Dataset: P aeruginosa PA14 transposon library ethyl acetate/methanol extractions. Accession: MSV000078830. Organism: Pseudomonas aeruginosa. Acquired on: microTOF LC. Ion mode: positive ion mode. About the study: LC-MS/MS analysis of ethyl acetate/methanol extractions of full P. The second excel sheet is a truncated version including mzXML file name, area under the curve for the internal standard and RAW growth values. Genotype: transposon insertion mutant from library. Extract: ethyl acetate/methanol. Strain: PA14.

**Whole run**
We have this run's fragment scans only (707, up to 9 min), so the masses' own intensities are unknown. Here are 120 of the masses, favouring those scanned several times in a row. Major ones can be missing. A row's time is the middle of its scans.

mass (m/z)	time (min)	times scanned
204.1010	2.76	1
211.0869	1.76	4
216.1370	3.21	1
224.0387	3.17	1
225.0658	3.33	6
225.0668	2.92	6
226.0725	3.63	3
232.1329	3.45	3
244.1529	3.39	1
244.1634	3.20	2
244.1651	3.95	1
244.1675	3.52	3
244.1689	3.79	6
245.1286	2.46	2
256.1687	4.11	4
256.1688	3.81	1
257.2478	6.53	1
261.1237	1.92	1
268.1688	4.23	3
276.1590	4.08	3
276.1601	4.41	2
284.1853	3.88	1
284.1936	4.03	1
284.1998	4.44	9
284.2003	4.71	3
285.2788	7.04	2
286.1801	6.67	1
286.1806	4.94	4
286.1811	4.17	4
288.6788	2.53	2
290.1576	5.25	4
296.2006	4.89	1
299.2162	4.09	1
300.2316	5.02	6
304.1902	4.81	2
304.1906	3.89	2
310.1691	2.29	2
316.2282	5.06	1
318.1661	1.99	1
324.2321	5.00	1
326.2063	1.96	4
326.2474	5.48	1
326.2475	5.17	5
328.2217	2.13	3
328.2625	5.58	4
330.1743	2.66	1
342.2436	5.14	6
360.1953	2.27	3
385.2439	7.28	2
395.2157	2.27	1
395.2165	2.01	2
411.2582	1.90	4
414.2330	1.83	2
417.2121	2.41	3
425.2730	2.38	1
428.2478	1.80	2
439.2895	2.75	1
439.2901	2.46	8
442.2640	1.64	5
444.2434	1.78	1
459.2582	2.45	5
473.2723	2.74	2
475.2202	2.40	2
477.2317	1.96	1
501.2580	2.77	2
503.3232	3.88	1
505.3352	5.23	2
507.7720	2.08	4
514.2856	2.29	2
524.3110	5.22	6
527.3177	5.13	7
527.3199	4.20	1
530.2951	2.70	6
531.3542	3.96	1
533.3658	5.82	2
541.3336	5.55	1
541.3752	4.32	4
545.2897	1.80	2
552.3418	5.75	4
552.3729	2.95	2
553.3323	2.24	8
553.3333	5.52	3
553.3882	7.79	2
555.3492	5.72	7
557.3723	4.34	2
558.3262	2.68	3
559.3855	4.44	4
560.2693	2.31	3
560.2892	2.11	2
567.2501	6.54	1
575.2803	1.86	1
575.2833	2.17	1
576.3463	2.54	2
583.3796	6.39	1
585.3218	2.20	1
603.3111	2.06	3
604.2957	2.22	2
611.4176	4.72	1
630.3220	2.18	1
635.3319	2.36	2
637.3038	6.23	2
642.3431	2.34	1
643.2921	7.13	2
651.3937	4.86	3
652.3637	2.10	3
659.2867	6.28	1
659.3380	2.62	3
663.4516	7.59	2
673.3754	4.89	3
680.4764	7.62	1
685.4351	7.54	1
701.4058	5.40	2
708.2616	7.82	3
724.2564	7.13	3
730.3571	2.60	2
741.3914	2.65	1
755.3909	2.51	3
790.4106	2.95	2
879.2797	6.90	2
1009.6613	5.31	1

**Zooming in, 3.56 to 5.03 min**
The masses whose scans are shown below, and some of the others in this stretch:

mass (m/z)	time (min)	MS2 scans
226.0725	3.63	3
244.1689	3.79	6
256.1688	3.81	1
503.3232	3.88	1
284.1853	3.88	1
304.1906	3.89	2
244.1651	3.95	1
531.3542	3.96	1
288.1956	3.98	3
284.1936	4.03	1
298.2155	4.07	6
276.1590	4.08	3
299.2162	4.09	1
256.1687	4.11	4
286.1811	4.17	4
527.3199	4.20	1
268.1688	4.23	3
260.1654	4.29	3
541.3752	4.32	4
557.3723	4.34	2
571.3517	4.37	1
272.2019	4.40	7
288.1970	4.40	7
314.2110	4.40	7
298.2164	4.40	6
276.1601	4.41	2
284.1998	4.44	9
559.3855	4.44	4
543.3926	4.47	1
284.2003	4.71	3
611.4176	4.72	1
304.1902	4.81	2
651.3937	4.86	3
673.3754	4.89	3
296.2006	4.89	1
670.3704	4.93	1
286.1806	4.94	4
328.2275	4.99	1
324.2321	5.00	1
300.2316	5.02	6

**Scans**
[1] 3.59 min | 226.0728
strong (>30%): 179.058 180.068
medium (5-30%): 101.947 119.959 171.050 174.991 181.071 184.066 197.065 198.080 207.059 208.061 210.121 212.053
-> Probably not a sample metabolite as such: calcium adduct ion, CaC6H18O6+. A better scan would help confirm this.

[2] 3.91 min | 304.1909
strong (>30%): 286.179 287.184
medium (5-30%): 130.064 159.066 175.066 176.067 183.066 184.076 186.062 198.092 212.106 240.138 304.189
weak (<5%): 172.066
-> Ion formula probably C18H26NO3+.
Assigned peaks: 130.064 C9H8N+; 240.138 C16H18NO+; 286.179 C18H24NO2+

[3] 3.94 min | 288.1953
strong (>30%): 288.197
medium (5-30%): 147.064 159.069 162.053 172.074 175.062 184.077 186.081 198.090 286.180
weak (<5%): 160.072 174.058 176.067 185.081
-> The ion is C18H26NO2+.

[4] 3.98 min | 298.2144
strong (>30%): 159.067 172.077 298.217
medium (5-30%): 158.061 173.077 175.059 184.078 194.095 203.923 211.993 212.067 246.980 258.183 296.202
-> C20H28NO+; most likely C20H27NO as [M+H]+. No structure assigned.
Possible structures for C20H27NO [M+H]+ (probability): 2-undec-3-enyl-1H-quinolin-4-one, CCCCCCCC=CCCc1cc(=O)c2ccccc2[nH]1, p=0.16; 2-[(Z)-undec-4-enyl]-1H-quinolin-4-one, CCCCCCC=CCCCc1cc(=O)c2ccccc2[nH]1, p=0.07; not listed, p=0.77
Assigned peaks: 158.061 C10H8NO+; 172.077 C11H10NO+; 184.078 C12H10NO+; 258.183 C17H24NO+; 298.217 precursor

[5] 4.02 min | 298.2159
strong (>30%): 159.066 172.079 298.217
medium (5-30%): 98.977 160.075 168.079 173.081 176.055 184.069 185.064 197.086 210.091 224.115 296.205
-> Ion formula probably C20H28NO+. A better scan would help confirm this.

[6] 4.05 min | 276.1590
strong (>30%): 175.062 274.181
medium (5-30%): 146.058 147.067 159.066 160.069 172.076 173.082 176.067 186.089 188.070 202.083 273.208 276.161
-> C16H22NO3+; most likely C16H21NO3 as [M+H]+. No structure assigned.
Possible structures (probability): 2-heptyl-1,3-dihydroxyquinolin-4-one, CCCCCCCc1c(O)c(=O)c2ccccc2n1O as [M+H]+, p=0.14; 1-hydroxy-2-(7-hydroxyheptyl)quinolin-1-ium-4-ol, OCCCCCCCc1cc(O)c2ccccc2[n+]1O as [M+H]+, p=0.11; 3-hydroxy-2-(7-hydroxyheptyl)-1H-quinolin-4-one, OCCCCCCCc1nc2ccccc2c(O)c1O as [M+H]+ (in silico), p=0.11; not listed, p=0.64
Assigned peaks: 146.058 C9H8NO+; 172.076 C11H10NO+; 186.089 C12H12NO+; 188.070 C11H10NO2+; 276.161 precursor

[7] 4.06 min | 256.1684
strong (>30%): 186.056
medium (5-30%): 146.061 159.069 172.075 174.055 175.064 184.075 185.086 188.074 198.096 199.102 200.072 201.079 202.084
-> Probably not a sample metabolite as such: calcium adduct ion, CaC13H28O2+.

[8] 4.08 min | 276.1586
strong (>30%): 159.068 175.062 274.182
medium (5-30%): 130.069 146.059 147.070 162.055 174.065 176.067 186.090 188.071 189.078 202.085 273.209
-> C16H22NO3+; most likely C16H21NO3 as [M+H]+. No structure assigned. Likely class: Quinolines and derivatives.
Possible structures (probability): 2-heptyl-1,3-dihydroxyquinolin-4-one, CCCCCCCc1c(O)c(=O)c2ccccc2n1O as [M+H]+, p=0.14; 1-hydroxy-2-(7-hydroxyheptyl)quinolin-1-ium-4-ol, OCCCCCCCc1cc(O)c2ccccc2[n+]1O as [M+H]+, p=0.11; 3-hydroxy-2-(7-hydroxyheptyl)-1H-quinolin-4-one, OCCCCCCCc1nc2ccccc2c(O)c1O as [M+H]+ (in silico), p=0.11; not listed, p=0.64
Assigned peaks: 146.059 C9H8NO+; 162.055 C9H8NO2+; 186.090 C12H12NO+; 188.071 C11H10NO2+; 202.085 C12H12NO2+

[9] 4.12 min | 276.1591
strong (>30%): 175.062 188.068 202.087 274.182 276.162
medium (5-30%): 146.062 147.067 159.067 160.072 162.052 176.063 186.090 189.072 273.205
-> The ion is C16H22NO3+.

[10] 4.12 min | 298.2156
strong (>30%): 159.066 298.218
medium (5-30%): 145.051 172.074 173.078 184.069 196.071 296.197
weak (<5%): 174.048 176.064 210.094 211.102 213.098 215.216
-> C20H28NO+; most likely C20H27NO as [M+H]+. No structure assigned.

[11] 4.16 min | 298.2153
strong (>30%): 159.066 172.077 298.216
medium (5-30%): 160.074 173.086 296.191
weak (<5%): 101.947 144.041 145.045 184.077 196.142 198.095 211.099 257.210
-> The ion is C20H28NO+. A better scan would help confirm this.

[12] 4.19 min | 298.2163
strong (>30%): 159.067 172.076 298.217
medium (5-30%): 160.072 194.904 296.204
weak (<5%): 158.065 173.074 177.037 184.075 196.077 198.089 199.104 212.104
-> C20H28NO+; most likely C20H27NO as [M+H]+. No structure assigned. A better scan would help confirm this.
Possible structures for C20H27NO [M+H]+ (probability): 2-[(Z)-undec-4-enyl]-1H-quinolin-4-one, CCCCCCC=CCCCc1cc(=O)c2ccccc2[nH]1, p=0.29; not listed, p=0.71
Assigned peaks: 172.076 C11H10NO+; 184.075 C12H10NO+; 198.089 C13H12NO+; 298.217 precursor

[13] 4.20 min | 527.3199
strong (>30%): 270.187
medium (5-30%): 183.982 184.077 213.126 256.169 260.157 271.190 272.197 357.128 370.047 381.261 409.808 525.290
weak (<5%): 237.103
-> Ion formula probably C26H48NaO9+. Some main peaks are unassigned, so the spectrum may be mixed.

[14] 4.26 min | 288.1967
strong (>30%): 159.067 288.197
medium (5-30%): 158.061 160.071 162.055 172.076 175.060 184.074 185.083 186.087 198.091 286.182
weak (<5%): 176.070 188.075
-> The ion is C18H26NO2+.

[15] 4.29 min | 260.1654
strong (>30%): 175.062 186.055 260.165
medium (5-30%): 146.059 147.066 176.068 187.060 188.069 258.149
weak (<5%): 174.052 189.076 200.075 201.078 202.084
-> C16H22NO2+; most likely C16H21NO2 as [M+H]+. No structure assigned.

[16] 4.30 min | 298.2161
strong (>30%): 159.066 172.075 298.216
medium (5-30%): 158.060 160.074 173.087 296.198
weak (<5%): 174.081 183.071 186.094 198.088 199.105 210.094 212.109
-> Tentatively CCCCCCCCC=CCc1cc(=O)c2ccccc2[nH]1 or a related isomer (C20H27NO, [M+H]+).
Possible structures for C20H27NO [M+H]+ (probability): CCCCCCCCC=CCc1cc(=O)c2ccccc2[nH]1, p=0.50; 2-[(E)-dec-1-enyl]-1-methylquinolin-4-one, CCCCCCCCC=Cc1cc(=O)c2ccccc2n1C, p=0.06; 2-octyl-1-prop-1-enylquinolin-4-one, CC=Cn1c(CCCCCCCC)cc(=O)c2ccccc21, p=0.04; not listed, p=0.40
Assigned peaks: 158.060 C10H8NO+; 160.074 C10H10NO+; 172.075 C11H10NO+; 212.109 C14H14NO+; 298.216 precursor

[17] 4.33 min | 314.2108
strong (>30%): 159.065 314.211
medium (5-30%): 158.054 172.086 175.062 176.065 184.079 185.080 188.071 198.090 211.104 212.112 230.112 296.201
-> Ion formula probably C20H28NO2+. Some main peaks are unassigned, so the spectrum may be mixed.

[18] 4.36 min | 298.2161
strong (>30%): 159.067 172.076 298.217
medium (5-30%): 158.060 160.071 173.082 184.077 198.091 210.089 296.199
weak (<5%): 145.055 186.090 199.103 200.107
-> Tentatively CCCCCCCCC=CCc1cc(=O)c2ccccc2[nH]1 or a related isomer (C20H27NO, [M+H]+).
Assigned peaks: 158.060 C10H8NO+; 172.076 C11H10NO+; 184.077 C12H10NO+; 186.090 C12H12NO+; 198.091 C13H12NO+; 200.107 C13H14NO+; 298.217 precursor

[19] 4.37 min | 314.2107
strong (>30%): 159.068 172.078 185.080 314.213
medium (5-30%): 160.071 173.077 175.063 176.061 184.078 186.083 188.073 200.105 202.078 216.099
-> C20H28NO2+; most likely C20H27NO2 as [M+H]+. No structure assigned. Some main peaks are unassigned, so the spectrum may be mixed.

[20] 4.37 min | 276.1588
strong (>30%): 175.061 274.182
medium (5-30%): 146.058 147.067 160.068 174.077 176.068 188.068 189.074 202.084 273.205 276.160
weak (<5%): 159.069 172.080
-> C16H22NO3+; most likely C16H21NO3 as [M+H]+. No structure assigned. Some main peaks are unassigned, so the spectrum may be mixed.

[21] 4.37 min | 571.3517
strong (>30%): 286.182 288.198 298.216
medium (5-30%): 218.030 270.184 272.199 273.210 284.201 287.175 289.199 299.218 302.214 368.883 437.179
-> Ion formula probably C36H47N2O4+. Another ion of the same compound would help confirm this.
Assigned peaks: 270.184 C18H24NO+; 272.199 C18H26NO+; 284.201 C19H26NO+; 286.182 C18H24NO2+; 287.175 C17H23N2O2+; 288.198 C18H26NO2+; 298.216 C20H28NO+; 302.214 C19H28NO2+

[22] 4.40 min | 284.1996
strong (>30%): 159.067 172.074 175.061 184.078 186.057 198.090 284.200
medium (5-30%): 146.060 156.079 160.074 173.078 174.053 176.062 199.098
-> The ion is C19H26NO+.

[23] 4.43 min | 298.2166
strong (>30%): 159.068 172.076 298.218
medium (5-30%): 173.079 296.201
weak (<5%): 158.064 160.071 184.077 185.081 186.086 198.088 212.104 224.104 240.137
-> Tentatively CCCCCCCCC=CCc1cc(=O)c2ccccc2[nH]1 or a related isomer (C20H27NO, [M+H]+).
Assigned peaks: 172.076 C11H10NO+; 184.077 C12H10NO+; 240.137 C16H18NO+; 298.218 precursor

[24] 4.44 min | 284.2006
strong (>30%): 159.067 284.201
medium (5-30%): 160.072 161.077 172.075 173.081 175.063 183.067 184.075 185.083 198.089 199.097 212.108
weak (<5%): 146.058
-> C19H26NO+; most likely C19H25NO as [M+H]+. No structure assigned. A better scan would help confirm this.
Assigned peaks: 172.075 C11H10NO+; 184.075 C12H10NO+; 198.089 C13H12NO+; 212.108 C14H14NO+; 284.201 precursor

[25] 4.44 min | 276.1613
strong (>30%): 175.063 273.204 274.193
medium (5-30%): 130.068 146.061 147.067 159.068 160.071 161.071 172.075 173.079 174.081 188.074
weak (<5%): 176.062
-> Ion formula probably C16H22NO3+. Some main peaks are unassigned, so the spectrum may be mixed.

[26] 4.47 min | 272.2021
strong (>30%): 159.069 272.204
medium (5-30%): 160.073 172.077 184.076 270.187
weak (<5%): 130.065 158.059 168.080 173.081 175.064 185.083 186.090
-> Likely 2-Nonylquinolin-4(1h)-One, CCCCCCCCCc1cc(=O)c2ccccc2[nH]1 or a close isomer (C18H25NO, [M+H]+). Likely class: Quinolines and derivatives.
Possible structures for C18H25NO [M+H]+ (probability): 2-Nonylquinolin-4(1h)-One, CCCCCCCCCc1cc(=O)c2ccccc2[nH]1, p=0.33; 3-methyl-2-octyl-1H-quinolin-4-one, CCCCCCCCc1[nH]c2ccccc2c(=O)c1C, p=0.04; not listed, p=0.63
Assigned peaks: 172.077 C11H10NO+; 186.090 C12H12NO+; 272.204 precursor

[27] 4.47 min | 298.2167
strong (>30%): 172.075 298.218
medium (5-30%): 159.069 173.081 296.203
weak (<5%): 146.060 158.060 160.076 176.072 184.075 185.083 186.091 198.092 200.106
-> Tentatively CCCCCCCCC=CCc1cc(=O)c2ccccc2[nH]1 or a related isomer (C20H27NO, [M+H]+). Likely class: Quinolines and derivatives.
Assigned peaks: 146.060 C9H8NO+; 158.060 C10H8NO+; 160.076 C10H10NO+; 172.075 C11H10NO+; 184.075 C12H10NO+; 186.091 C12H12NO+; 198.092 C13H12NO+; 200.106 C13H14NO+; 298.218 precursor

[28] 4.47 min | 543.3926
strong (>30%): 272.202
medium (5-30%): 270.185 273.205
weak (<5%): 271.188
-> Ion formula probably C36H51N2O2+.
Assigned peaks: 270.185 C18H24NO+; 272.202 C18H26NO+

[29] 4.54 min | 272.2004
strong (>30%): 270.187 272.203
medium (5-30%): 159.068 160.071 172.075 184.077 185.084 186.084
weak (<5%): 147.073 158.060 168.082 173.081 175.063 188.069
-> The ion is C18H26NO+.

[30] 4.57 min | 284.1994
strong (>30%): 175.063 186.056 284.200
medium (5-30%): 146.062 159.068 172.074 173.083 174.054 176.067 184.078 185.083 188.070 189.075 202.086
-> Probably not a sample metabolite as such: calcium adduct ion, CaC13H30N3O+.

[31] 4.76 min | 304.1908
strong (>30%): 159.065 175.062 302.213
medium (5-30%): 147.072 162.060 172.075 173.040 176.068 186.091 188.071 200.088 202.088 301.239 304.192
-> The ion is C18H26NO3+. Some main peaks are unassigned, so the spectrum may be mixed.

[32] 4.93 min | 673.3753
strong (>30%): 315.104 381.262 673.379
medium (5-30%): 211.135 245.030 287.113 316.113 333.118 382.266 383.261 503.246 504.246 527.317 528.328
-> Tentatively Rha-Rha-C10-C10, CCCCCCCC(CC(=O)O)OC(=O)CC(CCCCCCC)OC1OC(C)C(O)C(O)C1OC1OC(C)C(O)C(O)C1O or a related isomer (C32H58O13, [M+Na]+).
Assigned peaks: 211.135 C12H19O3+; 245.030 C9H9O8+; 383.261 C18H39O8+; 527.317 C26H48NaO9+; 673.379 precursor

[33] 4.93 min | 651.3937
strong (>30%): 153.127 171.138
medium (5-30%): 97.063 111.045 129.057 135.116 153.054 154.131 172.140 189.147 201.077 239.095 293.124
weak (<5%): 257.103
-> Appears at about the same time as scan 32, and the two masses fit one molecule, C32H58O13, as [M+Na]+ there and [M+H]+ here. Tentatively Rha-Rha-C10-C10, CCCCCCCC(CC(=O)O)OC(=O)CC(CCCCCCC)OC1OC(C)C(O)C(O)C1OC1OC(C)C(O)C(O)C1O or a related isomer (C32H58O13, [M+H]+). Likely class: Fatty Acyls.
Assigned peaks: 97.063 C6H9O+; 111.045 C6H7O2+; 135.116 C10H15+; 153.054 C8H9O3+; 153.127 C10H17O+; 171.138 C10H19O2+; 189.147 C10H21O3+; 201.077 C9H13O5+; 257.103 C12H17O6+; 293.124 C12H21O8+

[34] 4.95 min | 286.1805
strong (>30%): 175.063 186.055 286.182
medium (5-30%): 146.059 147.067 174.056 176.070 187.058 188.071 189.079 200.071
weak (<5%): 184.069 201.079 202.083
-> Probably not a sample metabolite as such: calcium adduct ion, CaC15H29NNa+.

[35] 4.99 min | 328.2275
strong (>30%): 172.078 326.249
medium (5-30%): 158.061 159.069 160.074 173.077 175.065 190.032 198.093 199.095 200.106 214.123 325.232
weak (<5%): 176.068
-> C21H30NO2+; most likely C21H29NO2 as [M+H]+. No structure assigned. Some main peaks are unassigned, so the spectrum may be mixed.

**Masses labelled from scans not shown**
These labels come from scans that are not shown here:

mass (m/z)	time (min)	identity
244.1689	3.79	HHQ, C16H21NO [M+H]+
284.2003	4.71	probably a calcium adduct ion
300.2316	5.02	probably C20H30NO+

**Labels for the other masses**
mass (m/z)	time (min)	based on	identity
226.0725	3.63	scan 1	probably a calcium adduct ion
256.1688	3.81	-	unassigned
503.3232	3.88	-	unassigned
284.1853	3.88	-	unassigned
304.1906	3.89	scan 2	tentatively C18H26NO3+
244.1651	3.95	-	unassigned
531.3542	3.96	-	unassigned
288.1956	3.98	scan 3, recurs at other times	probably C18H26NO2+ (perhaps background, or a peak's tail)
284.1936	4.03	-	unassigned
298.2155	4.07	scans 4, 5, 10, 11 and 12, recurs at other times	probably C20H27NO [M+H]+ (perhaps background, or a peak's tail)
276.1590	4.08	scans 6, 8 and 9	probably C16H21NO3 [M+H]+
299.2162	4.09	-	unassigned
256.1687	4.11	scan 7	probably a calcium adduct ion
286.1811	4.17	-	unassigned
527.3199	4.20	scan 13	tentatively C26H48NaO9+ (the spectrum may be mixed)
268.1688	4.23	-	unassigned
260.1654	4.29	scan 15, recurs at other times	probably C16H21NO2 [M+H]+ (perhaps background, or a peak's tail)
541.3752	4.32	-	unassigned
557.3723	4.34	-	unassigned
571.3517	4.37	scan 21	tentatively C36H47N2O4+
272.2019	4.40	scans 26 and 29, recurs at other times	likely 2-Nonylquinolin-4(1h)-One or an isomer, C18H25NO [M+H]+ (perhaps background, or a peak's tail)
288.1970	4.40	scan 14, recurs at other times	probably C18H26NO2+ (perhaps background, or a peak's tail)
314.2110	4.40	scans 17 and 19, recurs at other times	probably C20H27NO2 [M+H]+ (the spectrum may be mixed) (perhaps background, or a peak's tail)
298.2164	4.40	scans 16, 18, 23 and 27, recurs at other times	tentatively CCCCCCCCC=CCc1cc(=O)c2ccccc2[nH]1 or an isomer, C20H27NO [M+H]+ (perhaps background, or a peak's tail)
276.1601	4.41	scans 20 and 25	probably C16H21NO3 [M+H]+ (the spectrum may be mixed)
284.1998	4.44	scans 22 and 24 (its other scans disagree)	probably C19H25NO [M+H]+
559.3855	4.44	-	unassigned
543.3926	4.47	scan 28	tentatively C36H51N2O2+
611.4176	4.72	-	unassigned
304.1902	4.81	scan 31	probably C18H26NO3+ (the spectrum may be mixed)
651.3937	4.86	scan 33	tentatively Rha-Rha-C10-C10 or an isomer, C32H58O13 [M+H]+
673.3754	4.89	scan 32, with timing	probably [M+Na]+ of the molecule that gives 651.3937 (tentatively Rha-Rha-C10-C10 or an isomer)
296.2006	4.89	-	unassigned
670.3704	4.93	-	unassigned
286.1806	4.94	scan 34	probably a calcium adduct ion
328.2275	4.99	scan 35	probably C21H29NO2 [M+H]+ (the spectrum may be mixed)
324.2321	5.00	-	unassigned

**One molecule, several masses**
- At 4.86 min, 2 masses probably come from one molecule, tentatively Rha-Rha-C10-C10 or an isomer (C32H58O13): 651.3937 [M+H]+ and 673.3754 [M+Na]+.